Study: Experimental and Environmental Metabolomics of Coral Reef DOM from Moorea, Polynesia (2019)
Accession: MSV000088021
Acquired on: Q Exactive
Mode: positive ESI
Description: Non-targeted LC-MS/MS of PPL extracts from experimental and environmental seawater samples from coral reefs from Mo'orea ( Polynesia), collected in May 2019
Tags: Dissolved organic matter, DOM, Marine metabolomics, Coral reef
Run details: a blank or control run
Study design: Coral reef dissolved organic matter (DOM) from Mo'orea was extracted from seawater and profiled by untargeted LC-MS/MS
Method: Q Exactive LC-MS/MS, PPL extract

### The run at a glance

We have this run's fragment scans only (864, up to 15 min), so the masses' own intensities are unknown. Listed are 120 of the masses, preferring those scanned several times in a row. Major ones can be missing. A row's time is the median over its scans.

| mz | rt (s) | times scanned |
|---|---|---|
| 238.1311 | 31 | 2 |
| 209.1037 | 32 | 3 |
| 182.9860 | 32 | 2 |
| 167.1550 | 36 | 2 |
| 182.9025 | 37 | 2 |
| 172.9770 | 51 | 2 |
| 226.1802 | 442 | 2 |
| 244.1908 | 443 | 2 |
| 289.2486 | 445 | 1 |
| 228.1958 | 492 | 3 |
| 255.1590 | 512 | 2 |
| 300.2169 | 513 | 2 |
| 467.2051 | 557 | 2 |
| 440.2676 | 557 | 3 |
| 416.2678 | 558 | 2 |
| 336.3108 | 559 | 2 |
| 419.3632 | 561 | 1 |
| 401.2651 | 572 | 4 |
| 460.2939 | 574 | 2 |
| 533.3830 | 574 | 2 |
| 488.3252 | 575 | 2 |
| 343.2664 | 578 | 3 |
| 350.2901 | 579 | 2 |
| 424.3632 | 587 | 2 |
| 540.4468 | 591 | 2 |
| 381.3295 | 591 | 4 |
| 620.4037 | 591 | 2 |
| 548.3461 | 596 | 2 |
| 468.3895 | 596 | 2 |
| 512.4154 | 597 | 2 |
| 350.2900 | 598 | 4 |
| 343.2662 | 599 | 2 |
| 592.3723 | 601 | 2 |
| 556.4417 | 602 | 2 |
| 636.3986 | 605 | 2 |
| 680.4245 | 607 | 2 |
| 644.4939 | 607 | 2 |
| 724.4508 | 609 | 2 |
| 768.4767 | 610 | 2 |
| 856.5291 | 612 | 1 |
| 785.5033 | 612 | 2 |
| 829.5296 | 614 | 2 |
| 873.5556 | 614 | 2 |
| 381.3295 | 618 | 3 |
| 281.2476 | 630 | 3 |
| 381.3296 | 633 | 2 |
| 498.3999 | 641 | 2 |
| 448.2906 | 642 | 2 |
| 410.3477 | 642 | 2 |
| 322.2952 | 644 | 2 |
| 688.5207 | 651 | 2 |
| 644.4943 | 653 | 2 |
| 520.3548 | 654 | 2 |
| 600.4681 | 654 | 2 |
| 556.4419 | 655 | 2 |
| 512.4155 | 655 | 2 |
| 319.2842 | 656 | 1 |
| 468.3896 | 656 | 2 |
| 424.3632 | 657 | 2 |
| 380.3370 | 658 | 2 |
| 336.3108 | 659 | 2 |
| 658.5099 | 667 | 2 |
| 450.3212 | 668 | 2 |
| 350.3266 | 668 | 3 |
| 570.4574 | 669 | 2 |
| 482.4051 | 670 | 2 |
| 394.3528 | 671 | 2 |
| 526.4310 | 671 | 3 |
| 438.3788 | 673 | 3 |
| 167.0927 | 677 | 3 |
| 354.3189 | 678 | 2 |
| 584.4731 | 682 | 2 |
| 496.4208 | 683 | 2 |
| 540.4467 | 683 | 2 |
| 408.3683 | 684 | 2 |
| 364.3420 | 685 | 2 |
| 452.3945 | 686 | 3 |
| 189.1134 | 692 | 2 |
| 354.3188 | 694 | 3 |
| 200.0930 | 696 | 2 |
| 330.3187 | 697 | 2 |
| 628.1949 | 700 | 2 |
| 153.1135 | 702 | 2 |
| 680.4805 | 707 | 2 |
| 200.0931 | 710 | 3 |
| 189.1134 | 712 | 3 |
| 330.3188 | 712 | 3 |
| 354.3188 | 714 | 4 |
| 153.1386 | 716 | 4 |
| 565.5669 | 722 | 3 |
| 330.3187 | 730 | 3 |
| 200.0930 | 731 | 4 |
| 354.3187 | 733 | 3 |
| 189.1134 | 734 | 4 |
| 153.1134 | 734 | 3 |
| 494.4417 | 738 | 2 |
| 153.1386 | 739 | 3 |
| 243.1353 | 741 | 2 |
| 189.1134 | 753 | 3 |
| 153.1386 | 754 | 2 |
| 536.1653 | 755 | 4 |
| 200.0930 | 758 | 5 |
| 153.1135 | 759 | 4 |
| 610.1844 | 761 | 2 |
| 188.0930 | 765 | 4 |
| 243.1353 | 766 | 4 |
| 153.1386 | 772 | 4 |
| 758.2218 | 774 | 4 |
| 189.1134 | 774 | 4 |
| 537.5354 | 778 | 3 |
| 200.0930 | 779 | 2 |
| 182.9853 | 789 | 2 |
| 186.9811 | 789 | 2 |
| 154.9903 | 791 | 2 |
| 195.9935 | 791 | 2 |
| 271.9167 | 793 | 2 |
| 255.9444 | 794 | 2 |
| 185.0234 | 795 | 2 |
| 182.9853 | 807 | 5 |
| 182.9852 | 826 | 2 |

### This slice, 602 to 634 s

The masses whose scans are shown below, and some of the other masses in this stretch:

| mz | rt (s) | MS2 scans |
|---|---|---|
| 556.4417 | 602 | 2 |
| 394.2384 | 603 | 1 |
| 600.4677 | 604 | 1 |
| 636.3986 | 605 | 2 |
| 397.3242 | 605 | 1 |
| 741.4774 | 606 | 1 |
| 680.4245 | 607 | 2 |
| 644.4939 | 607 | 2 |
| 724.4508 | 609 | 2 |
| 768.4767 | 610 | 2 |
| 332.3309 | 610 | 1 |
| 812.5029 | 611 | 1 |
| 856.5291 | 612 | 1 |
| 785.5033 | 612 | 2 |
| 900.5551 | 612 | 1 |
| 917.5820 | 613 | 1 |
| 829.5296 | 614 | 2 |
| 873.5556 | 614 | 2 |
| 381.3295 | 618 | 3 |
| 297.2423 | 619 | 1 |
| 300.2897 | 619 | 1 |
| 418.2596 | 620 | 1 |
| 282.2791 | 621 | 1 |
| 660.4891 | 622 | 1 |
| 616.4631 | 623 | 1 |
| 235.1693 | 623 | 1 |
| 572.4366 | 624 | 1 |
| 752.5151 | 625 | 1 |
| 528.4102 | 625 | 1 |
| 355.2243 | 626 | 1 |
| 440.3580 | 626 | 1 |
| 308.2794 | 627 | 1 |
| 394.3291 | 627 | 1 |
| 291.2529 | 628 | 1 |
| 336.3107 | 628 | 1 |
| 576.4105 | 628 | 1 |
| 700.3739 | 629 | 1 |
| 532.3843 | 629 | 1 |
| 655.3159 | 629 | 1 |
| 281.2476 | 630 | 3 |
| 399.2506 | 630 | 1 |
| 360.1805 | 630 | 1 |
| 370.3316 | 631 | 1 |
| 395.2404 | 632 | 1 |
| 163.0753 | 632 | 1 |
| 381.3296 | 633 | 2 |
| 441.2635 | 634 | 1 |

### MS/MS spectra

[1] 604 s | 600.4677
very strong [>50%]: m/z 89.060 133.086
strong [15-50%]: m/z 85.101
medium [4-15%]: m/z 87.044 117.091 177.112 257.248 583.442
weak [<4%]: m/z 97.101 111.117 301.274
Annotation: Ion formula C30H66NO10+; adduct and structure open.
Fragment ions: 85.101 = C6H13+; 87.044 = C4H7O2+; 89.060 = C4H9O2+; 117.091 = C6H13O2+; 133.086 = C6H13O3+; 177.112 = C8H17O4+; 257.248 = C16H33O2+; 583.442 = C30H63O10+ loss of NH3

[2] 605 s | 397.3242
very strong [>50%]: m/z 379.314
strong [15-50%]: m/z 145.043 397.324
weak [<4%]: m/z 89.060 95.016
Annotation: Precursor loses H2O to 379.314. Ranked ion formulas (unconfirmed): C23H45N2OS+ 0.09.

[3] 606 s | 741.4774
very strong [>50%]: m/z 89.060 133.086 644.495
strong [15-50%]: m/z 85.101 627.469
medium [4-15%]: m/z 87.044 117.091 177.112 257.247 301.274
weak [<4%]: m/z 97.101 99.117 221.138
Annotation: Tentative composition C32H73N2O14S+. Another ion of the same compound would help confirm this.
Fragment ions: 85.101 = C6H13+; 87.044 = C4H7O2+; 89.060 = C4H9O2+; 117.091 = C6H13O2+; 133.086 = C6H13O3+; 177.112 = C8H17O4+; 257.247 = C16H33O2+; 301.274 = C18H37O3+

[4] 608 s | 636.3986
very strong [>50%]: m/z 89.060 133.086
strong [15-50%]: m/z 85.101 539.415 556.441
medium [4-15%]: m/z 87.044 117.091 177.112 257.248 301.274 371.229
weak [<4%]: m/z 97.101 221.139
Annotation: Likely CCCCCCCCCCCCOCCOCCOCCOCCOCCOCCOCCOCCOS(=O)(=O)O or a close isomer (C28H58O12S, [M+NH4]+). Class: Organic sulfuric acids and derivatives.
Fragment ions: 85.101 = C6H13+; 87.044 = C4H7O2+; 89.060 = C4H9O2+; 117.091 = C6H13O2+; 133.086 = C6H13O3+; 177.112 = C8H17O4+; 257.248 = C16H33O2+; 301.274 = C18H37O3+; 371.229 = C16H35O9+; 539.415 = C28H59O9+ loss of H3NO3S

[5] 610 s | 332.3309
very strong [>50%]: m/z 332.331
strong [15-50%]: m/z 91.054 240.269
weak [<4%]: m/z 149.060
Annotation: Ion formula C23H42N+; adduct and structure open. Class: Benzene and substituted derivatives.
Fragment ions: 91.054 = C7H7+; 240.269 = C16H34N+ loss of C7H8; 332.331 = C23H42N+ precursor

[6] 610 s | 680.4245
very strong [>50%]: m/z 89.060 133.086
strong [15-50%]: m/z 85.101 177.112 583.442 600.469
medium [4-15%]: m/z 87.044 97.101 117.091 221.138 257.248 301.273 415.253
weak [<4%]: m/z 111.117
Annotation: [M+NH4]+ of C30H62O13S; a weak lead is CCCCCCCCCCCCOCCOCCOCCOCCOCCOCCOCCOCCOCCOS(=O)(=O)O or something close to it. Class: Organic sulfuric acids and derivatives.
Fragment ions: 85.101 = C6H13+; 87.044 = C4H7O2+; 89.060 = C4H9O2+; 97.101 = C7H13+; 117.091 = C6H13O2+; 133.086 = C6H13O3+; 177.112 = C8H17O4+; 221.138 = C10H21O5+; 257.248 = C16H33O2+; 301.273 = C18H37O3+; 415.253 = C18H39O10+; 583.442 = C30H63O10+ loss of H3NO3S

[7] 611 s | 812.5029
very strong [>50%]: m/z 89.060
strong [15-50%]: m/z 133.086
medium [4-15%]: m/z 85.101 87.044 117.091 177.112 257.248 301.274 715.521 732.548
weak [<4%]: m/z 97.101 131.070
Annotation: [M+NH4]+ of C36H74O16S; a weak lead is CCCCCCCCCCCCOCCOCCOCCOCCOCCOCCOCCOCCOCCOCCOCCOCCOS(=O)(=O)O or something close to it.
Fragment ions: 85.101 = C6H13+; 87.044 = C4H7O2+; 89.060 = C4H9O2+; 117.091 = C6H13O2+; 133.086 = C6H13O3+; 177.112 = C8H17O4+; 257.248 = C16H33O2+; 301.274 = C18H37O3+; 715.521 = C36H75O13+ loss of H3NO3S

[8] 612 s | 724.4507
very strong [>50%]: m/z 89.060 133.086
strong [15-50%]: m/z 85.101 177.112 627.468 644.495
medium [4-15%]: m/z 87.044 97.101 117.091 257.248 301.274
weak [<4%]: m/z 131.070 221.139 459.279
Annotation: [M+NH4]+ of C32H66O14S; a weak lead is CCCCCCCCCCCCOCCOCCOCCOCCOCCOCCOCCOCCOCCOCCOS(=O)(=O)O or something close to it. Class: Organic sulfuric acids and derivatives.
Fragment ions: 85.101 = C6H13+; 87.044 = C4H7O2+; 89.060 = C4H9O2+; 97.101 = C7H13+; 117.091 = C6H13O2+; 133.086 = C6H13O3+; 177.112 = C8H17O4+; 257.248 = C16H33O2+; 301.274 = C18H37O3+; 627.468 = C32H67O11+ loss of H3NO3S

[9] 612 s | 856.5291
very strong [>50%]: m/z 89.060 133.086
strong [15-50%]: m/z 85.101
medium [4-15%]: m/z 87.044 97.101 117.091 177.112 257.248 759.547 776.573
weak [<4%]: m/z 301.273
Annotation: [M+NH4]+ of C38H78O17S; a weak lead is CCCCCCCCCCCCOCCOCCOCCOCCOCCOCCOCCOCCOCCOCCOCCOCCOCCOS(=O)(=O)O or something close to it.
Fragment ions: 85.101 = C6H13+; 87.044 = C4H7O2+; 89.060 = C4H9O2+; 97.101 = C7H13+; 117.091 = C6H13O2+; 133.086 = C6H13O3+; 177.112 = C8H17O4+; 257.248 = C16H33O2+; 759.547 = C38H79O14+ loss of H3NO3S

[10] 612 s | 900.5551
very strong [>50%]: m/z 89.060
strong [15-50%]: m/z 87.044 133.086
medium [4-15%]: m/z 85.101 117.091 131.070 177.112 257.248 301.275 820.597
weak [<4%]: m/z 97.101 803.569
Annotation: [M+NH4]+ of C40H82O18S; a weak lead is CCCCCCCCCCCCOCCOCCOCCOCCOCCOCCOCCOCCOCCOCCOCCOCCOCCOCCOS(=O)(=O)O or something close to it.
Fragment ions: 85.101 = C6H13+; 87.044 = C4H7O2+; 89.060 = C4H9O2+; 117.091 = C6H13O2+; 131.070 = C6H11O3+; 133.086 = C6H13O3+; 177.112 = C8H17O4+; 257.248 = C16H33O2+; 301.275 = C18H37O3+

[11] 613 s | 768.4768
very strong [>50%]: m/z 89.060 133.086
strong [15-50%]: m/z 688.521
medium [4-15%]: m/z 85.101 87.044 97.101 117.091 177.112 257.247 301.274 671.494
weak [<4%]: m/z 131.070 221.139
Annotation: Likely formula C34H70O15S ([M+NH4]+, ion C34H74NO15S+).
Fragment ions: 85.101 = C6H13+; 87.044 = C4H7O2+; 89.060 = C4H9O2+; 97.101 = C7H13+; 117.091 = C6H13O2+; 133.086 = C6H13O3+; 177.112 = C8H17O4+; 257.247 = C16H33O2+; 301.274 = C18H37O3+; 671.494 = C34H71O12+ loss of H3NO3S
Candidates for C34H70O15S [M+NH4]+, with the chance of each: CCCCCCCCCCCCOCCOCCOCCOCCOCCOCCOCCOCCOCCOCCOCCOS(=O)(=O)O, p=47%; none of these, p=53%

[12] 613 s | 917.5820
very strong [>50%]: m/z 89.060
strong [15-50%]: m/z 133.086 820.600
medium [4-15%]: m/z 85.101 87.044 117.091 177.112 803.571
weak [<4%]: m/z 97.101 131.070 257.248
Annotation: Tentative composition C40H89N2O18S+. Another ion of the same compound would help confirm this.
Fragment ions: 85.101 = C6H13+; 87.044 = C4H7O2+; 89.060 = C4H9O2+; 117.091 = C6H13O2+; 133.086 = C6H13O3+; 177.112 = C8H17O4+

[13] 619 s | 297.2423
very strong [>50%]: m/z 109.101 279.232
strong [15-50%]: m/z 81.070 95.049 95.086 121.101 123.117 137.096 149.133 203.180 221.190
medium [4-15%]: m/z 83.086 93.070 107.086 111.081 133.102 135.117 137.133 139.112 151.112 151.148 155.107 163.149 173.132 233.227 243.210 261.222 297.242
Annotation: Likely formula C18H32O3 ([M+H]+, ion C18H33O3+).
Fragment ions: 81.070 = C6H9+; 83.086 = C6H11+; 93.070 = C7H9+; 95.049 = C6H7O+; 95.086 = C7H11+; 107.086 = C8H11+; 109.101 = C8H13+; 111.081 = C7H11O+; 121.101 = C9H13+; 123.117 = C9H15+; 133.102 = C10H13+; 135.117 = C10H15+; 137.096 = C9H13O+; 137.133 = C10H17+; 139.112 = C9H15O+; 149.133 = C11H17+; 151.112 = C10H15O+; 151.148 = C11H19+; 155.107 = C9H15O2+; 163.149 = C12H19+; 203.180 = C15H23+; 221.190 = C15H25O+ loss of C3H8O2; 233.227 = C17H29+ loss of CH2O2 + H2O; 243.210 = C18H27+ loss of 3 H2O; 261.222 = C18H29O+ loss of 2 H2O; 279.232 = C18H31O2+ loss of H2O; 297.242 = C18H33O3+ precursor

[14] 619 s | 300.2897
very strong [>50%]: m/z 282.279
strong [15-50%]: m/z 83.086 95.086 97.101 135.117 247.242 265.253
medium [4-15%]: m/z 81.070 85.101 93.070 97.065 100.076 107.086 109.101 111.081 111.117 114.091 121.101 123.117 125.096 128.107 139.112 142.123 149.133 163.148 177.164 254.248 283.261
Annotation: Ion formula C18H38NO2+; adduct and structure open.
Fragment ions: 81.070 = C6H9+; 83.086 = C6H11+; 85.101 = C6H13+; 93.070 = C7H9+; 95.086 = C7H11+; 97.065 = C6H9O+; 97.101 = C7H13+; 100.076 = C5H10NO+; 107.086 = C8H11+; 109.101 = C8H13+; 111.081 = C7H11O+; 111.117 = C8H15+; 114.091 = C6H12NO+; 121.101 = C9H13+; 123.117 = C9H15+; 125.096 = C8H13O+; 128.107 = C7H14NO+; 135.117 = C10H15+; 139.112 = C9H15O+; 142.123 = C8H16NO+; 149.133 = C11H17+; 163.148 = C12H19+; 247.242 = C18H31+ loss of 2 H2O + NH3; 254.248 = C16H32NO+ loss of C2H6O; 265.253 = C18H33O+ loss of H2O + NH3; 282.279 = C18H36NO+ loss of H2O

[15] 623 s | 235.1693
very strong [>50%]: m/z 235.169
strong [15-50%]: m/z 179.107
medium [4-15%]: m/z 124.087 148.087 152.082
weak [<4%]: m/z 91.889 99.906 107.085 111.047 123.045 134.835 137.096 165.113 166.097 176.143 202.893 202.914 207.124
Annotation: Likely formula C15H22O2 ([M+H]+, ion C15H23O2+).
Fragment ions: 107.085 = C8H11+; 123.045 = C7H7O2+; 137.096 = C9H13O+ loss of C6H10O; 148.087 = C10H12O+•; 179.107 = C11H15O2+ loss of C4H8; 235.169 = C15H23O2+ precursor
Candidates for C15H22O2 [M+H]+, with the chance of each: 3,5-Ditert-butyl-4-hydroxybenzaldehyde, CC(C)(C)c1cc(C=O)cc(C(C)(C)C)c1O, p=13%; none of these, p=87%

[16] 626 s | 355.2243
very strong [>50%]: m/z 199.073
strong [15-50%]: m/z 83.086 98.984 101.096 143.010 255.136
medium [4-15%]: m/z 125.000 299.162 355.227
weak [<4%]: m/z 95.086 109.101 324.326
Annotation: Likely formula C16H35O6P ([M+H]+, ion C16H36O6P+). Class: Organic phosphoric acids and derivatives.
Fragment ions: 83.086 = C6H11+; 98.984 = H4O4P+; 101.096 = C6H13O+; 125.000 = C2H6O4P+; 143.010 = C2H8O5P+; 199.073 = C6H16O5P+; 255.136 = C10H24O5P+; 299.162 = C12H28O6P+ loss of C4H8; 355.227 = C16H36O6P+ precursor
Candidates for C16H35O6P [M+H]+, with the chance of each: CCCCOCCOP(=O)(OCCCC)OCCOCCCC (in silico), p=22%; none of these, p=78%

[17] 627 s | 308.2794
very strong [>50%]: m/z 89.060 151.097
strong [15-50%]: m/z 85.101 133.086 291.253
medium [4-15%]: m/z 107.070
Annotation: [M+NH4]+ of C16H34O4; a weak lead is 2-[2-(2-decoxyethoxy)ethoxy]ethanol, CCCCCCCCCCOCCOCCOCCO or something close to it. Class: Organooxygen compounds.
Fragment ions: 85.101 = C6H13+; 107.070 = C4H11O3+; 151.097 = C6H15O4+; 291.253 = C16H35O4+ loss of NH3

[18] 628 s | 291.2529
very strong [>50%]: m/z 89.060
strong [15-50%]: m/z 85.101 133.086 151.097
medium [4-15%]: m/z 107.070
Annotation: Appears at about the same time as scan 17, and the two masses fit one molecule, C16H34O4, as [M+NH4]+ there and [M+H]+ here. That would make the ion C16H35O4+.
Fragment ions: 85.101 = C6H13+; 107.070 = C4H11O3+; 151.097 = C6H15O4+

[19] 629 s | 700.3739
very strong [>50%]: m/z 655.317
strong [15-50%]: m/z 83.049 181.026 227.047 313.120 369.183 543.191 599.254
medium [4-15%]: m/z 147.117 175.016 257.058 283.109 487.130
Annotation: Precursor loses C2H7N to 655.317. Low-mass fragments fit 83.049 C5H7O+.

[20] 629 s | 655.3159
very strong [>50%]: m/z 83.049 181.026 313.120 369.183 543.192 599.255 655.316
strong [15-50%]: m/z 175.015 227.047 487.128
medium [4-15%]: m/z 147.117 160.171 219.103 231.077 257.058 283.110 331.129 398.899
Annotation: Tentative composition C33H53O9P2+. Another ion of the same compound would help confirm this.
Fragment ions: 83.049 = C5H7O+; 147.117 = C11H15+; 175.015 = C6H8O4P+; 181.026 = C5H10O5P+; 219.103 = C13H15O3+; 227.047 = C10H12O4P+; 231.077 = C10H16O4P+; 257.058 = C11H14O5P+; 283.110 = C14H20O4P+; 313.120 = C15H22O5P+; 369.183 = C19H30O5P+; 487.128 = C21H29O9P2+; 543.192 = C25H37O9P2+; 599.255 = C29H45O9P2+ loss of C4H8; 655.316 = C33H53O9P2+ precursor

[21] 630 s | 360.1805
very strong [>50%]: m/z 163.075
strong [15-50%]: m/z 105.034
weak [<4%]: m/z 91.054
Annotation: Ion formula C20H26NO5+; adduct and structure open.
Fragment ions: 105.034 = C7H5O+; 163.075 = C10H11O2+

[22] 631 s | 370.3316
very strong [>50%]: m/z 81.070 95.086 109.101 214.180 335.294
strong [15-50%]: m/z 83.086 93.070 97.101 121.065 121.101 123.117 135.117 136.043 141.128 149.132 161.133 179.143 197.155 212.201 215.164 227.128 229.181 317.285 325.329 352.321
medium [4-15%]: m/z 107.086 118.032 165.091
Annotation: Ion formula C22H44NO3+; adduct and structure open.
Fragment ions: 81.070 = C6H9+; 83.086 = C6H11+; 93.070 = C7H9+; 95.086 = C7H11+; 97.101 = C7H13+; 107.086 = C8H11+; 109.101 = C8H13+; 121.065 = C8H9O+; 121.101 = C9H13+; 123.117 = C9H15+; 135.117 = C10H15+; 141.128 = C9H17O+; 149.132 = C11H17+; 161.133 = C12H17+; 165.091 = C10H13O2+; 179.143 = C12H19O+; 212.201 = C13H26NO+; 214.180 = C12H24NO2+; 215.164 = C12H23O3+; 229.181 = C13H25O3+; 317.285 = C22H37O+ loss of 2 H2O + NH3; 335.294 = C22H39O2+ loss of H2O + NH3; 352.321 = C22H42NO2+ loss of H2O

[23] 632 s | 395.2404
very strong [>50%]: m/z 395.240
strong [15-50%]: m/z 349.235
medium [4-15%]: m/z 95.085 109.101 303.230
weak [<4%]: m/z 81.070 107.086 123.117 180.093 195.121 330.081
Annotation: Likely formula C20H36O6 ([M+Na]+, ion C20H36NaO6+). Another ion of the same compound would help confirm this.
Fragment ions: 81.070 = C6H9+; 95.085 = C7H11+; 107.086 = C8H11+; 109.101 = C8H13+; 123.117 = C9H15+; 303.230 = C18H32NaO2+ loss of C2H4O4; 349.235 = C19H34NaO4+ loss of CH2O2; 395.240 = C20H36NaO6+ precursor

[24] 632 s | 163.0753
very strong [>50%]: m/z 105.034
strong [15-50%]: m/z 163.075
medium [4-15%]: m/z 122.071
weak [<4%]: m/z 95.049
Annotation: Likely formula C10H10O2 ([M+H]+, ion C10H11O2+).
Fragment ions: 105.034 = C7H5O+ loss of C3H6O; 163.075 = C10H11O2+ precursor
Candidates for C10H10O2 [M+H]+, with the chance of each: Benzoylacetone, CC(=O)CC(=O)c1ccccc1, p=44%; Allyl benzoate, C=CCOC(=O)c1ccccc1, p=13%; 1-ethyl-3-phenyl-2,4-dioxabicyclo[1.1.0]butane, CCC12OC1(c1ccccc1)O2, p=5%; none of these, p=38%

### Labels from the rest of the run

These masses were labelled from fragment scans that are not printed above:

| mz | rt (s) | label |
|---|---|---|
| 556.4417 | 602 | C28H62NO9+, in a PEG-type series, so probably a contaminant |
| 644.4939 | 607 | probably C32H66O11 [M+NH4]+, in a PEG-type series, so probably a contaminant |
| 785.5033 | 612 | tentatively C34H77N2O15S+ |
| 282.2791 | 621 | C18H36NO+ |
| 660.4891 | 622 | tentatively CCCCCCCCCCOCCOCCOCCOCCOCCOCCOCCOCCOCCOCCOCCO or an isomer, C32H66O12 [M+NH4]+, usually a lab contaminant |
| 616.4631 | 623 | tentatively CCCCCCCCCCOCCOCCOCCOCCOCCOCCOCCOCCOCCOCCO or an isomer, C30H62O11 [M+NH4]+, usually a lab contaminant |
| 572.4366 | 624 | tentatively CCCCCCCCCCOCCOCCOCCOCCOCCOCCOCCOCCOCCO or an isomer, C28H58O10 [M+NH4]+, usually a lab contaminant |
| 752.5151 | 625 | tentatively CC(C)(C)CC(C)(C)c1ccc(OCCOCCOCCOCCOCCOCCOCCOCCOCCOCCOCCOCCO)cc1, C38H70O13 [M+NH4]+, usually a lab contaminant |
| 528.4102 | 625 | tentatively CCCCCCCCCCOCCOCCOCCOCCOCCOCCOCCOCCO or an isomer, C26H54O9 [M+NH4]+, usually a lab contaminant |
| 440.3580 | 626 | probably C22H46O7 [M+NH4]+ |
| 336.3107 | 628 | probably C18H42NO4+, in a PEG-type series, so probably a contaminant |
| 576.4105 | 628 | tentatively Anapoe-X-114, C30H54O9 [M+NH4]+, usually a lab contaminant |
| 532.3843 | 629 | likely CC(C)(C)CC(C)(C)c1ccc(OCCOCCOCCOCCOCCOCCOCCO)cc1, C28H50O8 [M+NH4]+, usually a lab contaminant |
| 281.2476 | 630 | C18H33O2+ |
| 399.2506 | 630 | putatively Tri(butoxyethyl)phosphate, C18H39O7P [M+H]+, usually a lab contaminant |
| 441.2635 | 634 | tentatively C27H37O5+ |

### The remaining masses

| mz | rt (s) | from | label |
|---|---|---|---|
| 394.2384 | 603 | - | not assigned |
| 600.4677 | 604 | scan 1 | C30H66NO10+, in a PEG-type series, so probably a contaminant |
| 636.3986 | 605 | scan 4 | likely CCCCCCCCCCCCOCCOCCOCCOCCOCCOCCOCCOCCOS(=O)(=O)O or an isomer, C28H58O12S [M+NH4]+, usually a lab contaminant |
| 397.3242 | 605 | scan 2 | not assigned |
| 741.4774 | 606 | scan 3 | tentatively C32H73N2O14S+ |
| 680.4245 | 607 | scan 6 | tentatively CCCCCCCCCCCCOCCOCCOCCOCCOCCOCCOCCOCCOCCOS(=O)(=O)O or an isomer, C30H62O13S [M+NH4]+, usually a lab contaminant |
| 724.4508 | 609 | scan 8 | tentatively CCCCCCCCCCCCOCCOCCOCCOCCOCCOCCOCCOCCOCCOCCOS(=O)(=O)O or an isomer, C32H66O14S [M+NH4]+, usually a lab contaminant |
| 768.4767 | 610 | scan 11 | probably C34H70O15S [M+NH4]+, in a PEG-type series, so probably a contaminant |
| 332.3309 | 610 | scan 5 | C23H42N+ |
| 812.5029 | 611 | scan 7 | tentatively CCCCCCCCCCCCOCCOCCOCCOCCOCCOCCOCCOCCOCCOCCOCCOCCOS(=O)(=O)O or an isomer, C36H74O16S [M+NH4]+, usually a lab contaminant |
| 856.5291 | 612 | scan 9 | tentatively CCCCCCCCCCCCOCCOCCOCCOCCOCCOCCOCCOCCOCCOCCOCCOCCOCCOS(=O)(=O)O or an isomer, C38H78O17S [M+NH4]+, usually a lab contaminant |
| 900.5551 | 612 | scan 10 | tentatively CCCCCCCCCCCCOCCOCCOCCOCCOCCOCCOCCOCCOCCOCCOCCOCCOCCOCCOS(=O)(=O)O or an isomer, C40H82O18S [M+NH4]+, usually a lab contaminant |
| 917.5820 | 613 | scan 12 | tentatively C40H89N2O18S+ |
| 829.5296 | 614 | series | probably a PEG-type polymer or detergent, in a series 44.026 Da apart in neutral mass |
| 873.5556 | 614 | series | probably a PEG-type polymer or detergent, in a series 44.026 Da apart in neutral mass |
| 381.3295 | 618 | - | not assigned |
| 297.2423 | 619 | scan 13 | probably C18H32O3 [M+H]+ |
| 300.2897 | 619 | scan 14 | C18H38NO2+ |
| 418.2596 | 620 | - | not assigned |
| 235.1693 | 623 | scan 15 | probably C15H22O2 [M+H]+ |
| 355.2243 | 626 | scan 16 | probably C16H35O6P [M+H]+ |
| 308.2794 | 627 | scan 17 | tentatively 2-[2-(2-decoxyethoxy)ethoxy]ethanol or an isomer, C16H34O4 [M+NH4]+, usually a lab contaminant |
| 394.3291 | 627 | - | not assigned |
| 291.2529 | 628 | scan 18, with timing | probably [M+H]+ of the molecule that gives 308.2794 (tentatively 2-[2-(2-decoxyethoxy)ethoxy]ethanol or an isomer), usually a lab contaminant |
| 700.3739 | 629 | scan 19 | not assigned |
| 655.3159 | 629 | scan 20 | tentatively C33H53O9P2+ |
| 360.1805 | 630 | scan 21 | C20H26NO5+ |
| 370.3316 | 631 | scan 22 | C22H44NO3+ |
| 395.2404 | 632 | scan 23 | probably C20H36O6 [M+Na]+ |
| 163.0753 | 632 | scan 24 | probably C10H10O2 [M+H]+ |
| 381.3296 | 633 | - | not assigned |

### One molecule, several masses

- At 627 s, 2 masses probably come from one molecule, tentatively 2-[2-(2-decoxyethoxy)ethoxy]ethanol or an isomer (C16H34O4), usually a lab contaminant: 308.2794 [M+NH4]+ and 291.2529 [M+H]+.